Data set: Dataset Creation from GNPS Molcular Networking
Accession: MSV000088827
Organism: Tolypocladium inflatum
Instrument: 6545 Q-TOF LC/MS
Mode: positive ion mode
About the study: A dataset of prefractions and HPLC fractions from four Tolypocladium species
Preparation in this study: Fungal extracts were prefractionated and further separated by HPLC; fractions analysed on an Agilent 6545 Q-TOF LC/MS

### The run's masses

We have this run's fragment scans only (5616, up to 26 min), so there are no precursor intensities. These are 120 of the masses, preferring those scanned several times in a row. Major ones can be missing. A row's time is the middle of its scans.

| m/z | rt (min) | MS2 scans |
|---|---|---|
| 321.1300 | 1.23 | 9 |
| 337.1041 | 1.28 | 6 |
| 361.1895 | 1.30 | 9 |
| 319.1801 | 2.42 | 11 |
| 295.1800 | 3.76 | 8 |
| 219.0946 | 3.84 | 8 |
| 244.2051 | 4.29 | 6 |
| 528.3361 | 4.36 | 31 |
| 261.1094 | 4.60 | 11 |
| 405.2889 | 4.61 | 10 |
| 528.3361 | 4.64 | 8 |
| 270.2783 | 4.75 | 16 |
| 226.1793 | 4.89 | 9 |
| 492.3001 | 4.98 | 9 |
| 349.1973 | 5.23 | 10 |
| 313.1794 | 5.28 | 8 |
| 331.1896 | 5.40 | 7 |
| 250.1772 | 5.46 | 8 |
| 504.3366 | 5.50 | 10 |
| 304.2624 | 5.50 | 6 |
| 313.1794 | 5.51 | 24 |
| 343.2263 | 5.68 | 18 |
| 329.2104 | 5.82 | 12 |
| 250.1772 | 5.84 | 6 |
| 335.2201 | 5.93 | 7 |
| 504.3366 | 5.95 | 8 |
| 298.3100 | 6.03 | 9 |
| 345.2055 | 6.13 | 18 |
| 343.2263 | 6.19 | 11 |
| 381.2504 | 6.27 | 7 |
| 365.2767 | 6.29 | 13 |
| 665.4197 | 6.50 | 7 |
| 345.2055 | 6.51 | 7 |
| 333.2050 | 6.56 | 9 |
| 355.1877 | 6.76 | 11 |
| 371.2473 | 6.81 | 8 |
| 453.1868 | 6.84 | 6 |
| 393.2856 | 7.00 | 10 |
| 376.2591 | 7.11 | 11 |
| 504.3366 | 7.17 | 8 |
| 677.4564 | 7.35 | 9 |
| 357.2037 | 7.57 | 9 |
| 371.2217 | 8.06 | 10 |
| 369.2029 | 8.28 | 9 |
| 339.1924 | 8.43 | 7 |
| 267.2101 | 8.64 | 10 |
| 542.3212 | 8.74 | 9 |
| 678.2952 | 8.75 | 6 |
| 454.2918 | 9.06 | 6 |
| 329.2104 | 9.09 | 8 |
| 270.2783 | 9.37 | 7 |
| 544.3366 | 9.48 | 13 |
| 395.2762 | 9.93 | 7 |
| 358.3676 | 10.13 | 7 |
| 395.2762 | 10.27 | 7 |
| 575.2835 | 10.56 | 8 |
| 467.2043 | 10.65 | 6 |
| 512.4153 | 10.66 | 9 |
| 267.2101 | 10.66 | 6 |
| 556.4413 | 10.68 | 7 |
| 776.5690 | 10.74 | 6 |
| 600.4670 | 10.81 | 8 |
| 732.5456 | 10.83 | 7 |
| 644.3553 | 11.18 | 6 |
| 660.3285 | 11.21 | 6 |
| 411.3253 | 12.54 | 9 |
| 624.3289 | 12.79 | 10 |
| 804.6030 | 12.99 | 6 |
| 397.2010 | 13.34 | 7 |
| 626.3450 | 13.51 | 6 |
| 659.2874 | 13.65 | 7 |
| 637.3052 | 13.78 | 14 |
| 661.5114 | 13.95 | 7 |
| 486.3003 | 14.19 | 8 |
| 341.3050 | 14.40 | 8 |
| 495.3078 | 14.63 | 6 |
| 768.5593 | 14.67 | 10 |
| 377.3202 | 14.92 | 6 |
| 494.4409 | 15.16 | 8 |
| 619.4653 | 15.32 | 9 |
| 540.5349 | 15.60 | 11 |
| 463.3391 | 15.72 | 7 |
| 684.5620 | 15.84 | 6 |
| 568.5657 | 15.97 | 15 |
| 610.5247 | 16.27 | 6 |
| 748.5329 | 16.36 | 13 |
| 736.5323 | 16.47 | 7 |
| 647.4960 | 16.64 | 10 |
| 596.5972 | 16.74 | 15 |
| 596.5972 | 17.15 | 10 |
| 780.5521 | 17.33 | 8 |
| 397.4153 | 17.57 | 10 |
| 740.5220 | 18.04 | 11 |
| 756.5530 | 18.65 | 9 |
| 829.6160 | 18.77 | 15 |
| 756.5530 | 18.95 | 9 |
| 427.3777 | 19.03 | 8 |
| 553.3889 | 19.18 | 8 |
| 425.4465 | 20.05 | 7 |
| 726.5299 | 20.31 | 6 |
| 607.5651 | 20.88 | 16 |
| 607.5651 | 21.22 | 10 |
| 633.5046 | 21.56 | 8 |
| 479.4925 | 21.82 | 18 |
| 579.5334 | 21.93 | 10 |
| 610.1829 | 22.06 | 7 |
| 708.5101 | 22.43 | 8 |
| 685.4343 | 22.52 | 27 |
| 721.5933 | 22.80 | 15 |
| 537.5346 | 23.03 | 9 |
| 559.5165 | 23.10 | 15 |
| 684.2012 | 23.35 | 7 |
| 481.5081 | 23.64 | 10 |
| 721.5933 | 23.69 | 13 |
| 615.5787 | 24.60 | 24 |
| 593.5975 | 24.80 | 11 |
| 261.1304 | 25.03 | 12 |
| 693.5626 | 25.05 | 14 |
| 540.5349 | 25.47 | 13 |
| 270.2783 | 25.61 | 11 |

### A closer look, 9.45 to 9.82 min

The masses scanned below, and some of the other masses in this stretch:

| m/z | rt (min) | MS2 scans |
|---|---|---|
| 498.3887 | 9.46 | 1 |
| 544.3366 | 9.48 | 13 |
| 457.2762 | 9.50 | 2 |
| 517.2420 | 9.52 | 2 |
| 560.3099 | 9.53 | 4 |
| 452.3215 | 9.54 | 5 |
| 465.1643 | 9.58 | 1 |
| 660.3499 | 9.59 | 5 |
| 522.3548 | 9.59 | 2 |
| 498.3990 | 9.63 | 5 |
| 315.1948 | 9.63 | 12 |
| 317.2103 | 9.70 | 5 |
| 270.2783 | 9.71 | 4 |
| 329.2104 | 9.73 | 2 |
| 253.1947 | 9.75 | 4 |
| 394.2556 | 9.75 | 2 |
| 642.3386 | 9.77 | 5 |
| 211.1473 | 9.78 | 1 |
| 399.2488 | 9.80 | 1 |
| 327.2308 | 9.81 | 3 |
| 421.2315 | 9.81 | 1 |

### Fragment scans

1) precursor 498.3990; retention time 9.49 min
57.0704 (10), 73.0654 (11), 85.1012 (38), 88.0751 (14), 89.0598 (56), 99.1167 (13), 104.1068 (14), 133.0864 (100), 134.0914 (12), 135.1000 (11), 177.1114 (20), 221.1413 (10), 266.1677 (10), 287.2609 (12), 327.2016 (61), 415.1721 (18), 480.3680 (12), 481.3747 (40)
Likely formula C25H52O8 ([M+NH4]+, ion C25H56NO8+).
Fragment ions: 57.0704 C4H9+ | 73.0654 C4H9O+ | 85.1012 C6H13+ | 89.0598 C4H9O2+ | 99.1167 C7H15+ | 133.0864 C6H13O3+ | 177.1114 C8H17O4+ | 327.2016 C14H31O8+ loss of C11H25N
Structure candidates for C25H52O8 [M+NH4]+, most likely first: CCCCCCCCCCCOCCOCCOCCOCCOCCOCCOCCO, p=55% | something else, p=45%

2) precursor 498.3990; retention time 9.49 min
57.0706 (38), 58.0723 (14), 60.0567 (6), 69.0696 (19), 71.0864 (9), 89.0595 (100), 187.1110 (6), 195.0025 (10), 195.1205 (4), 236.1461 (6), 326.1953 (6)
[M+NH4]+ of C25H52O8; a weak lead is CCCCCCCCCCCOCCOCCOCCOCCOCCOCCOCCO or something close to it.
Fragment ions: 57.0706 C4H9+ | 69.0696 C5H9+ | 71.0864 C5H11+ | 89.0595 C4H9O2+ | 187.1110 C13H15O+
Structure candidates for C25H52O8 [M+NH4]+, most likely first: CCCCCCCCCCCOCCOCCOCCOCCOCCOCCOCCO, p=35% | CCCCCCCCOCCOCCOCCOCCOCCOCCOCCOC(C)C, p=4% | something else, p=61%

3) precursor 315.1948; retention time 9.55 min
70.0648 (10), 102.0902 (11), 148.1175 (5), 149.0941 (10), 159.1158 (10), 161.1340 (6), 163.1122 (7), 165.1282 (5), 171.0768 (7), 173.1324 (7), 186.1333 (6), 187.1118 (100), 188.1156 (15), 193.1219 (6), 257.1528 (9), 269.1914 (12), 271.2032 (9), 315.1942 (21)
[M+H]+ of C20H26O3; a weak lead is CC(C)c1ccc2c(c1)C(=O)CC1C(C)(C(=O)O)CCCC21C or something close to it.
Fragment ions: 159.1158 C12H15+ loss of C8H12O3 | 163.1122 C11H15O+ loss of C9H12O2 | 173.1324 C13H17+ loss of C7H10O3 | 187.1118 C13H15O+ loss of C7H12O2 | 193.1219 C12H17O2+ loss of C8H10O | 257.1528 C17H21O2+ loss of C3H6O | 315.1942 C20H27O3+ precursor
Structure candidates for C20H26O3 [M+H]+, most likely first: CC(C)c1ccc2c(c1)C(=O)CC1C(C)(C(=O)O)CCCC21C, p=43% | something else, p=57%

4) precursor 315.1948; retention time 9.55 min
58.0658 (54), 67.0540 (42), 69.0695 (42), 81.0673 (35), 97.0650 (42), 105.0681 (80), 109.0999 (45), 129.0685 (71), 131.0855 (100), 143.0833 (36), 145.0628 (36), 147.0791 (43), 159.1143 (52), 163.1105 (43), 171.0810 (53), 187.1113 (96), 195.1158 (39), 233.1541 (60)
Likely formula C20H26O3 ([M+H]+, ion C20H27O3+).

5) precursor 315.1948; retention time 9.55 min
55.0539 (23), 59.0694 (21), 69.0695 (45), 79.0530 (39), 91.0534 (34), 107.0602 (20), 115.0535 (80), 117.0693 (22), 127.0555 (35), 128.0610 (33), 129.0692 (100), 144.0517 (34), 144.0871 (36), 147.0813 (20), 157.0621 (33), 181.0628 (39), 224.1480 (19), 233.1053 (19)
Ion formula C20H27O3+; adduct and structure open.

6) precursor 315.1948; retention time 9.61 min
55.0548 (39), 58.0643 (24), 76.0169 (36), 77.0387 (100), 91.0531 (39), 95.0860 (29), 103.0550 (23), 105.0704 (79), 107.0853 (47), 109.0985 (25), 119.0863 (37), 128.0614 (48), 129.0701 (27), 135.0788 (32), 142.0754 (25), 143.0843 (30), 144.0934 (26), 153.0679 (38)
Ion formula C20H27O3+; adduct and structure open.
Fragment ions: 55.0548 C4H7+ | 77.0387 C6H5+ | 91.0531 C7H7+ | 95.0860 C7H11+ | 103.0550 C8H7+ | 105.0704 C8H9+ | 107.0853 C8H11+ | 119.0863 C9H11+ loss of C11H16O3 | 128.0614 C10H8+• | 129.0701 C10H9+ loss of C10H18O3 | 144.0934 C11H12+•

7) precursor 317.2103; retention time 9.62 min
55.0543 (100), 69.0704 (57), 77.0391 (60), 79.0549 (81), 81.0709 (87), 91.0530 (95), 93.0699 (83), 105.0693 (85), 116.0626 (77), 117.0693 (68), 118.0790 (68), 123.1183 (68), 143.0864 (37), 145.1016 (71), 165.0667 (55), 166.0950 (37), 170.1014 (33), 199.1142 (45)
Ion formula C20H29O3+; adduct and structure open.
Fragment ions: 55.0543 C4H7+ | 69.0704 C5H9+ | 77.0391 C6H5+ | 79.0549 C6H7+ | 93.0699 C7H9+ | 105.0693 C8H9+ | 116.0626 C9H8+• | 117.0693 C9H9+ | 145.1016 C11H13+ loss of C9H16O3
Structure candidates for C20H32O5 [M+H-2H2O]+, most likely first: PGI2, CCCCCC(O)C=CC1C(O)CC2OC(=CCCCC(=O)O)CC21, p=10% | PGD2 (LMFA03010004), CCCCCC(O)C=CC1C(=O)CC(O)C1CC=CCCCC(=O)O, p=3% | something else, p=87%

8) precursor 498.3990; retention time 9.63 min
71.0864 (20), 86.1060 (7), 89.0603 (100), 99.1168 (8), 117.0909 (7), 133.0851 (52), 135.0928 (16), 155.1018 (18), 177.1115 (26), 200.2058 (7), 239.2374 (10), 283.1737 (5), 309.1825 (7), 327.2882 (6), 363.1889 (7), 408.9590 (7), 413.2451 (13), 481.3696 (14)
Best ion formula, uncertain: C25H56NO8+. A better scan would help confirm this.
Fragment ions: 71.0864 C5H11+ | 89.0603 C4H9O2+ | 99.1168 C7H15+ | 117.0909 C6H13O2+ | 133.0851 C6H13O3+ | 177.1115 C8H17O4+ | 239.2374 C16H31O+
Structure candidates for C25H52O8 [M+NH4]+, most likely first: CCCCCCCCCCCOCCOCCOCCOCCOCCOCCOCCO, p=22% | CCCCCCCOCCOCCOCCOCCOCCOCCOCCOCCCC, p=6% | something else, p=72%

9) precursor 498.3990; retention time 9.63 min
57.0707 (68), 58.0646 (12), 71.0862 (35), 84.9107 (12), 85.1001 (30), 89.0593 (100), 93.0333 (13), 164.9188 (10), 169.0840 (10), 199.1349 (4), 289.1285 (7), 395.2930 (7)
Best ion formula, uncertain: C25H56NO8+. A better scan would help confirm this.
Fragment ions: 57.0707 C4H9+ | 71.0862 C5H11+ | 85.1001 C6H13+ | 89.0593 C4H9O2+ | 93.0333 C6H5O+
Structure candidates for C25H52O8 [M+NH4]+, most likely first: CCCCCCCCCCCOCCOCCOCCOCCOCCOCCOCCO, p=22% | CCCCCCCOCCOCCOCCOCCOCCOCCOCCOCCCC, p=6% | something else, p=72%

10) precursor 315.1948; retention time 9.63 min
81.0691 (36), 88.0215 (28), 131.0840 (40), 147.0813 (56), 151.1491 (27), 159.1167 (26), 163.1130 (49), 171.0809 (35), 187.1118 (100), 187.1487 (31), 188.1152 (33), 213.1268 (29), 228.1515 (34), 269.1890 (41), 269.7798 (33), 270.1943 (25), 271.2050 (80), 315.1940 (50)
Likely formula C20H26O3 ([M+H]+, ion C20H27O3+).
Fragment ions: 81.0691 C6H9+ | 147.0813 C10H11O+ loss of C10H16O2 | 159.1167 C12H15+ loss of C8H12O3 | 171.0809 C12H11O+ loss of C8H16O2 | 187.1118 C13H15O+ loss of C7H12O2 | 187.1487 C14H19+ loss of C6H8O3 | 213.1268 C15H17O+ loss of C5H10O2 | 228.1515 C16H20O+• | 269.1890 C19H25O+ loss of CH2O2 | 271.2050 C19H27O+ loss of CO2 | 315.1940 C20H27O3+ precursor

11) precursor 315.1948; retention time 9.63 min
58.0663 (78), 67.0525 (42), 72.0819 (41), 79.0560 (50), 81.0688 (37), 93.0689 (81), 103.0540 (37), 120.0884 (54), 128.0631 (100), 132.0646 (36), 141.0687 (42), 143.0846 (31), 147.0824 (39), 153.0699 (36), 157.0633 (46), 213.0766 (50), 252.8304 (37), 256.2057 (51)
Best ion formula, uncertain: C20H27O3+. Some main peaks are unassigned, so the spectrum may be mixed.

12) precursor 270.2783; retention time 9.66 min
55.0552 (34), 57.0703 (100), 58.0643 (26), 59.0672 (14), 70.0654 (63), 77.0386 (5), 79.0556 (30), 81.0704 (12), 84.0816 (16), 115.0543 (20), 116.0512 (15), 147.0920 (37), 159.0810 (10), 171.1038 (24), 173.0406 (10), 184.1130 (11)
Best ion formula, uncertain: C17H36NO+. A better scan would help confirm this.
Fragment ions: 57.0703 C4H9+ | 58.0643 C3H8N+ | 70.0654 C4H8N+ | 81.0704 C6H9+ | 84.0816 C5H10N+ loss of C12H26O

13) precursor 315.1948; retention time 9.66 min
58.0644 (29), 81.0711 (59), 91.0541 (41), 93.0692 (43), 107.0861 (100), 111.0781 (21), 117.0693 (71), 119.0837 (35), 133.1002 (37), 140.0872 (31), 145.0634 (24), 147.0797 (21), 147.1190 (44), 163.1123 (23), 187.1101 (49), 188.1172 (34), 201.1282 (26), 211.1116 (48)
Ion formula C20H27O3+; adduct and structure open.

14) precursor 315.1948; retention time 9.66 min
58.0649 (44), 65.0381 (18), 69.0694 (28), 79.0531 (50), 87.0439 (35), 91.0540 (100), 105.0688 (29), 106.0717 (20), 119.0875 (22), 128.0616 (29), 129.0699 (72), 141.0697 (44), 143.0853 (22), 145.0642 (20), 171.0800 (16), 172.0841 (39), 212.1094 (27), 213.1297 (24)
Best ion formula, uncertain: C20H27O3+.
Fragment ions: 65.0381 C5H5+ | 69.0694 C5H9+ | 87.0439 C4H7O2+ | 91.0540 C7H7+ | 105.0688 C8H9+ | 128.0616 C10H8+• | 129.0699 C10H9+ loss of C10H18O3 | 141.0697 C11H9+ loss of C9H18O3 | 143.0853 C11H11+ loss of C9H16O3 | 145.0642 C10H9O+ loss of C10H18O2 | 171.0800 C12H11O+ loss of C8H16O2

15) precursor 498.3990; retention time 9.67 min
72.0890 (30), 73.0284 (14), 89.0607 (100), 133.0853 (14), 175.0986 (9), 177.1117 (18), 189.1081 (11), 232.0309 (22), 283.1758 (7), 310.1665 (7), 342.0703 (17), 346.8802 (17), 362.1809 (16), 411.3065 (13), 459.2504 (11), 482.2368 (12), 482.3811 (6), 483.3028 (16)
Best ion formula, uncertain: C25H56NO8+. A better scan would help confirm this.

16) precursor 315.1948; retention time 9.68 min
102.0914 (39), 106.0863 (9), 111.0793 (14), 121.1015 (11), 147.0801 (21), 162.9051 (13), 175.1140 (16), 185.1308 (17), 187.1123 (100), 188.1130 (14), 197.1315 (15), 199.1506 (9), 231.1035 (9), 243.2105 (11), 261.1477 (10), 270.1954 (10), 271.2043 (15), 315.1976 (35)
[M+H]+ of C20H26O3; a weak lead is CC(C)c1ccc2c(c1)C(=O)CC1C(C)(C(=O)O)CCCC21C or something close to it.
Fragment ions: 111.0793 C7H11O+ | 121.1015 C9H13+ loss of C11H14O3 | 147.0801 C10H11O+ loss of C10H16O2 | 187.1123 C13H15O+ loss of C7H12O2 | 197.1315 C15H17+ loss of C5H10O3 | 243.2105 C18H27+ loss of C2O3 | 261.1477 C16H21O3+ loss of C4H6 | 271.2043 C19H27O+ loss of CO2 | 315.1976 C20H27O3+ precursor
Structure candidates for C20H26O3 [M+H]+, most likely first: CC(C)c1ccc2c(c1)C(=O)CC1C(C)(C(=O)O)CCCC21C, p=31% | something else, p=69%

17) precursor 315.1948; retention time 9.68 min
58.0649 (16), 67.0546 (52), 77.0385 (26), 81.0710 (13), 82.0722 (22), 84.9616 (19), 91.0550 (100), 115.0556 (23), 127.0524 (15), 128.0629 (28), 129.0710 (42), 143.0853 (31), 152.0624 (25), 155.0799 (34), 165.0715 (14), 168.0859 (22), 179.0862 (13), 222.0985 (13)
Ion formula C20H27O3+; adduct and structure open.

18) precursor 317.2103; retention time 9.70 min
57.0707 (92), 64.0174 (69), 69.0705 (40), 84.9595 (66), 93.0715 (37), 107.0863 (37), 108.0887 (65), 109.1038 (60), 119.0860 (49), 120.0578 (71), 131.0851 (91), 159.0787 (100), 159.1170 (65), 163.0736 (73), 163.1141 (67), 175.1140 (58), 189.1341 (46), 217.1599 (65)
Best ion formula, uncertain: C20H29O3+. Some main peaks are unassigned, so the spectrum may be mixed.

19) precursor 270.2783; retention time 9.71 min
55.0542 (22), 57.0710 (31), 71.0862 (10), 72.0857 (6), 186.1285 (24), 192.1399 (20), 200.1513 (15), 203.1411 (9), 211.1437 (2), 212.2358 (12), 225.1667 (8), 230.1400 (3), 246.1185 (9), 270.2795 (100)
Best ion formula, uncertain: C17H36NO+. A better scan would help confirm this.

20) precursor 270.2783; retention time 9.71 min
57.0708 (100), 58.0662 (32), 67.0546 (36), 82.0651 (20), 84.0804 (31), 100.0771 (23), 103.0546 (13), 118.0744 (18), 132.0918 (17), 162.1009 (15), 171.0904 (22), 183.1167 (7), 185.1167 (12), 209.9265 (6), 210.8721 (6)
Best ion formula, uncertain: C17H36NO+. A better scan would help confirm this.

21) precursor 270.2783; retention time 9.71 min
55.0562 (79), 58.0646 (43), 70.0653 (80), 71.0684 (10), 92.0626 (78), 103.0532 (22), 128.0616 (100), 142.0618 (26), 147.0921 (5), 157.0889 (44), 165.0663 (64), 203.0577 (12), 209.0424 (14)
Best ion formula, uncertain: C17H36NO+. A better scan would help confirm this.

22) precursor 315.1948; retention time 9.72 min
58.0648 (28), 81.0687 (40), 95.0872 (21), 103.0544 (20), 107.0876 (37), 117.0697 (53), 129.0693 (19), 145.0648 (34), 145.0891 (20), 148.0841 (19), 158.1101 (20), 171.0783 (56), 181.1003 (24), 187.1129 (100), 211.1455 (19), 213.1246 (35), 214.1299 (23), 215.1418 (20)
Likely formula C20H26O3 ([M+H]+, ion C20H27O3+).

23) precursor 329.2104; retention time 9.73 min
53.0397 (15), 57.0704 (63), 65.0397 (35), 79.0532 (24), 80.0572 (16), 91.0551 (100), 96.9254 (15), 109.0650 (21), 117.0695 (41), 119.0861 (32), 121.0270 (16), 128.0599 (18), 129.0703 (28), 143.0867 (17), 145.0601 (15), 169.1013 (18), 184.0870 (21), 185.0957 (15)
Small ions: 169.1013 C13H13+, 117.0695 C9H9+, 109.0650 C7H9O+.

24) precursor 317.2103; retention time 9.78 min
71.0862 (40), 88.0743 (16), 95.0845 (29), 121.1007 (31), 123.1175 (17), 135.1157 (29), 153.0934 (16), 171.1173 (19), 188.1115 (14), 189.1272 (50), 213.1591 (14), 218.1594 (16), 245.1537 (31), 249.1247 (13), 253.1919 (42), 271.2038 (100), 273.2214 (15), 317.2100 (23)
Likely formula C20H28O3 ([M+H]+, ion C20H29O3+).
Fragment ions: 71.0862 C5H11+ | 95.0845 C7H11+ | 121.1007 C9H13+ loss of C11H16O3 | 123.1175 C9H15+ loss of C11H14O3 | 135.1157 C10H15+ loss of C10H14O3 | 171.1173 C13H15+ loss of C7H14O3 | 189.1272 C13H17O+ loss of C7H12O2 | 245.1537 C16H21O2+ loss of C4H8O | 273.2214 C19H29O+ loss of CO2 | 317.2100 C20H29O3+ precursor

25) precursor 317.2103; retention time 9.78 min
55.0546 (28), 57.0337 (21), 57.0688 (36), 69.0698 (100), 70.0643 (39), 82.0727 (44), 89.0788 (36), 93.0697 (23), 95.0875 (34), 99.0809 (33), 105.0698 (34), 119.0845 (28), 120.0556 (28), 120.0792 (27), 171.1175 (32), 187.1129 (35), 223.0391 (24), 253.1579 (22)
Small ions: 120.0556 C6H6N3+, 105.0698 C8H9+, 93.0697 C7H9+, 69.0698 C5H9+, 57.0337 C3H5O+, 55.0546 C4H7+.

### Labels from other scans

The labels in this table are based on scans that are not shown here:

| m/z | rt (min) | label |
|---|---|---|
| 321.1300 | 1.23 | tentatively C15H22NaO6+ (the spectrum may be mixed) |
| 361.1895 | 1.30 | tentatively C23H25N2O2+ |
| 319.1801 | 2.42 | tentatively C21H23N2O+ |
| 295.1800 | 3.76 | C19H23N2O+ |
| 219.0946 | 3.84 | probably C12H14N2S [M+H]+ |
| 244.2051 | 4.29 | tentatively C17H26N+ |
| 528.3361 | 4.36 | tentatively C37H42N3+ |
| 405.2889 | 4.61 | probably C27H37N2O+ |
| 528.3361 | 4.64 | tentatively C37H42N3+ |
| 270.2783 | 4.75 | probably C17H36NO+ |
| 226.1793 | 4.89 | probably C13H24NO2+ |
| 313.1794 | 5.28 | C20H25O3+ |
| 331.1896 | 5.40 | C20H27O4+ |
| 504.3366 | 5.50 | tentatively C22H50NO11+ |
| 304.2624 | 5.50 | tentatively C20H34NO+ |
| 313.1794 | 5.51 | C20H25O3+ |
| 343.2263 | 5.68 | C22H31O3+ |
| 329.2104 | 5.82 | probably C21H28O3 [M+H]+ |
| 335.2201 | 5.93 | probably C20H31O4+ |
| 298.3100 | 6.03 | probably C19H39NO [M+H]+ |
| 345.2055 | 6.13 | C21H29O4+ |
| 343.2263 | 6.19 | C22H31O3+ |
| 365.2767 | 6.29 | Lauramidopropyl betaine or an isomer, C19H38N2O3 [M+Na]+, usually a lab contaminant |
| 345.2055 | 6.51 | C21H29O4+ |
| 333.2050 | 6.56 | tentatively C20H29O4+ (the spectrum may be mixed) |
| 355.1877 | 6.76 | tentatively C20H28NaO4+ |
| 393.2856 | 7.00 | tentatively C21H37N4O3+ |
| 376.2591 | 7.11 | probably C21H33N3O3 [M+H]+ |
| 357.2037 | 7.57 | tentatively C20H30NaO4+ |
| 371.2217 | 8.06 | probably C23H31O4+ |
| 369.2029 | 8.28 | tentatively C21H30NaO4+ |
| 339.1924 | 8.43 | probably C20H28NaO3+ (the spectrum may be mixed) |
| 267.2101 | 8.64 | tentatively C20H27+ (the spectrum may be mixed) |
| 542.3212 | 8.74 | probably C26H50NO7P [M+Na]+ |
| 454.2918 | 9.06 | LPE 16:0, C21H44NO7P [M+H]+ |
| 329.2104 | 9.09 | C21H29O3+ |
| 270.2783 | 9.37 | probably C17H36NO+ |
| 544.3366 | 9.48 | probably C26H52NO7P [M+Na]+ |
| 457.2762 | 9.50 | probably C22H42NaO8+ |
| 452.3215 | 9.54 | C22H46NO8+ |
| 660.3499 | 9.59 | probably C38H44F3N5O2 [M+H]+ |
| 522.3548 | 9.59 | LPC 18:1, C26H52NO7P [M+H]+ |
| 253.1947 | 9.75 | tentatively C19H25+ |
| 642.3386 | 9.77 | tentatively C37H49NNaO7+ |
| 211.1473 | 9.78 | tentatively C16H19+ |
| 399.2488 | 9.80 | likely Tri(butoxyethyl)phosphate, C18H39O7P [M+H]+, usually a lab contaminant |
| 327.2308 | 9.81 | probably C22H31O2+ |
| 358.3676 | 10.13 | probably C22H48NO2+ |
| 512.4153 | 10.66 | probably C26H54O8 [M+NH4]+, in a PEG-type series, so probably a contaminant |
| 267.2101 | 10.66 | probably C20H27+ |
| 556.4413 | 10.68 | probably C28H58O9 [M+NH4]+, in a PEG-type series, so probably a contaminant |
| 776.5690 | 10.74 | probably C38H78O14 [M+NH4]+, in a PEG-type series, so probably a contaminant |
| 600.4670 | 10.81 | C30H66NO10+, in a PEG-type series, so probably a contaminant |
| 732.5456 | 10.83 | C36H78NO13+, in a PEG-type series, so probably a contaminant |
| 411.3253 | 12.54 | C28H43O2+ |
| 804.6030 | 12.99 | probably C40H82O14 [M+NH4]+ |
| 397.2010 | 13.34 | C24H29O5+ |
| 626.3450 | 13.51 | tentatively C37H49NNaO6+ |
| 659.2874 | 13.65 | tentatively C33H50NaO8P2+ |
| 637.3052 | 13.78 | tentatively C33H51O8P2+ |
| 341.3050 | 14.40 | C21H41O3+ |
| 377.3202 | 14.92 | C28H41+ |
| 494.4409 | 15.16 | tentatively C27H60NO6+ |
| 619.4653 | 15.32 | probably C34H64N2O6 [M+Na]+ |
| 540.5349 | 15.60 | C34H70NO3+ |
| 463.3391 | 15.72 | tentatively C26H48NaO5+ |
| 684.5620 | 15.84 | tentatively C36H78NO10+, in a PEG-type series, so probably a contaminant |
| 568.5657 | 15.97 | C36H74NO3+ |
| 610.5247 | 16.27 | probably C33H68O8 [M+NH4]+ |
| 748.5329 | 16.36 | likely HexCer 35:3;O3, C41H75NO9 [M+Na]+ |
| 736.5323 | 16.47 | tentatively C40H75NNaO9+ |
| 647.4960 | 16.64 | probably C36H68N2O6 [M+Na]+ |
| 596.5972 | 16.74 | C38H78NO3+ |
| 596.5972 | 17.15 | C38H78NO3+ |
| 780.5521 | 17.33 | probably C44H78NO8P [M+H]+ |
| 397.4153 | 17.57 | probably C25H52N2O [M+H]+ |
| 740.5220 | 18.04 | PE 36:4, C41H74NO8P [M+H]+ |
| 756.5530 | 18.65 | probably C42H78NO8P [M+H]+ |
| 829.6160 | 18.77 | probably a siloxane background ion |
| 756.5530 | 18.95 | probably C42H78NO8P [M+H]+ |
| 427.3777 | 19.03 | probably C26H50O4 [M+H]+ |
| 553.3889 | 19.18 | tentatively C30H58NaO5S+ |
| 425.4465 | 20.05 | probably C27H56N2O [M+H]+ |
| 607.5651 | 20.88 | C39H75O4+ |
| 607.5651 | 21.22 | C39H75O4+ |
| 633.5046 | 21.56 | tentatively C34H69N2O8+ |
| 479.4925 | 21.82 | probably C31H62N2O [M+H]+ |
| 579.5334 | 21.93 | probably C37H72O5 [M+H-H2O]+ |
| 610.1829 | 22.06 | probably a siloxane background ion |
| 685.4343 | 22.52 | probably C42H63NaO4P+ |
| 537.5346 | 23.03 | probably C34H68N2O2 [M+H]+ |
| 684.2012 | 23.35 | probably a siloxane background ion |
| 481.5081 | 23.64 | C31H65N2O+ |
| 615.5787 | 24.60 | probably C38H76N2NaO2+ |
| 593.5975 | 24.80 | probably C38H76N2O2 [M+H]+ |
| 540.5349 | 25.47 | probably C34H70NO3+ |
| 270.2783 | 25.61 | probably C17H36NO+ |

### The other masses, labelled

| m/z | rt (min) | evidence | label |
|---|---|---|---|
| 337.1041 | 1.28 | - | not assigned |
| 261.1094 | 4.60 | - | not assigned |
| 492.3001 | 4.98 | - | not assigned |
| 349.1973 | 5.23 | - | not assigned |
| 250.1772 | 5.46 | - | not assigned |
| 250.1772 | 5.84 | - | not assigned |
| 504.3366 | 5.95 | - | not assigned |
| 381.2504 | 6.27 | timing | probably [M+K]+ of the molecule that gives 365.2767 (Lauramidopropyl betaine or an isomer), usually a lab contaminant |
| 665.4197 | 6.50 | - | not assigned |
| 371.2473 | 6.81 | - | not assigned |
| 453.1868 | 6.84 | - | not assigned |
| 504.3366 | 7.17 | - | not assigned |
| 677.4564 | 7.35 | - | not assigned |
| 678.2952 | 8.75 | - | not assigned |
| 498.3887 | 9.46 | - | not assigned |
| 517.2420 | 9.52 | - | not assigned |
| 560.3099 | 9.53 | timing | probably [M+K]+ of the molecule that gives 522.3548 (LPC 18:1) |
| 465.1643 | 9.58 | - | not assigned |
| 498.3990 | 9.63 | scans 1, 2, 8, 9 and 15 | tentatively CCCCCCCCCCCOCCOCCOCCOCCOCCOCCOCCO or an isomer, C25H52O8 [M+NH4]+, usually a lab contaminant |
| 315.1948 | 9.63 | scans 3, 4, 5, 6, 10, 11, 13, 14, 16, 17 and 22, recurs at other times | tentatively CC(C)c1ccc2c(c1)C(=O)CC1C(C)(C(=O)O)CCCC21C or an isomer, C20H26O3 [M+H]+ (perhaps background, or a peak's tail) |
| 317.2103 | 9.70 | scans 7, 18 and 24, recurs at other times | probably C20H28O3 [M+H]+ (perhaps background, or a peak's tail) |
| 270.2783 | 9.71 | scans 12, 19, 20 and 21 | tentatively C17H36NO+ |
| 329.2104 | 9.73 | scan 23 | not assigned |
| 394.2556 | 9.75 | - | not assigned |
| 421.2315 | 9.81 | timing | probably [M+Na]+ of the molecule that gives 399.2488 (likely Tri(butoxyethyl)phosphate), usually a lab contaminant |
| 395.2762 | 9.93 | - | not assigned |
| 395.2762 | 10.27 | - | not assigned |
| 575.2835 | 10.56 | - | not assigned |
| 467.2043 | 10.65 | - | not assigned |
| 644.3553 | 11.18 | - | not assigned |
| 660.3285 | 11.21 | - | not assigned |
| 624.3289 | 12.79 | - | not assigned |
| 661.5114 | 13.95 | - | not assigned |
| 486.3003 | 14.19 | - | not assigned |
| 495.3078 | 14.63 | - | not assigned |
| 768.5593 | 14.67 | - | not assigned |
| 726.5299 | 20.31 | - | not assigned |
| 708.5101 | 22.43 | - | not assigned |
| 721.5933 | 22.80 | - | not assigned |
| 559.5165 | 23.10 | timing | probably [M+Na]+ of the molecule that gives 537.5346 (C34H68N2O2) |
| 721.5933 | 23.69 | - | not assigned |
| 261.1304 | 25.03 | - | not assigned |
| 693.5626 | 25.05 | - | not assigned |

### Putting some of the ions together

- At 6.29 min, 2 masses probably come from one molecule, Lauramidopropyl betaine or an isomer (C19H38N2O3), usually a lab contaminant: 365.2767 [M+Na]+ and 381.2504 [M+K]+.
- At 9.59 min, 2 masses probably come from one molecule, LPC 18:1 (C26H52NO7P): 522.3548 [M+H]+ and 560.3099 [M+K]+.
- At 9.80 min, 2 masses probably come from one molecule, likely Tri(butoxyethyl)phosphate (C18H39O7P), usually a lab contaminant: 399.2488 [M+H]+ and 421.2315 [M+Na]+.
- At 23.03 min, 2 masses probably come from one molecule, C34H68N2O2: 537.5346 [M+H]+ and 559.5165 [M+Na]+.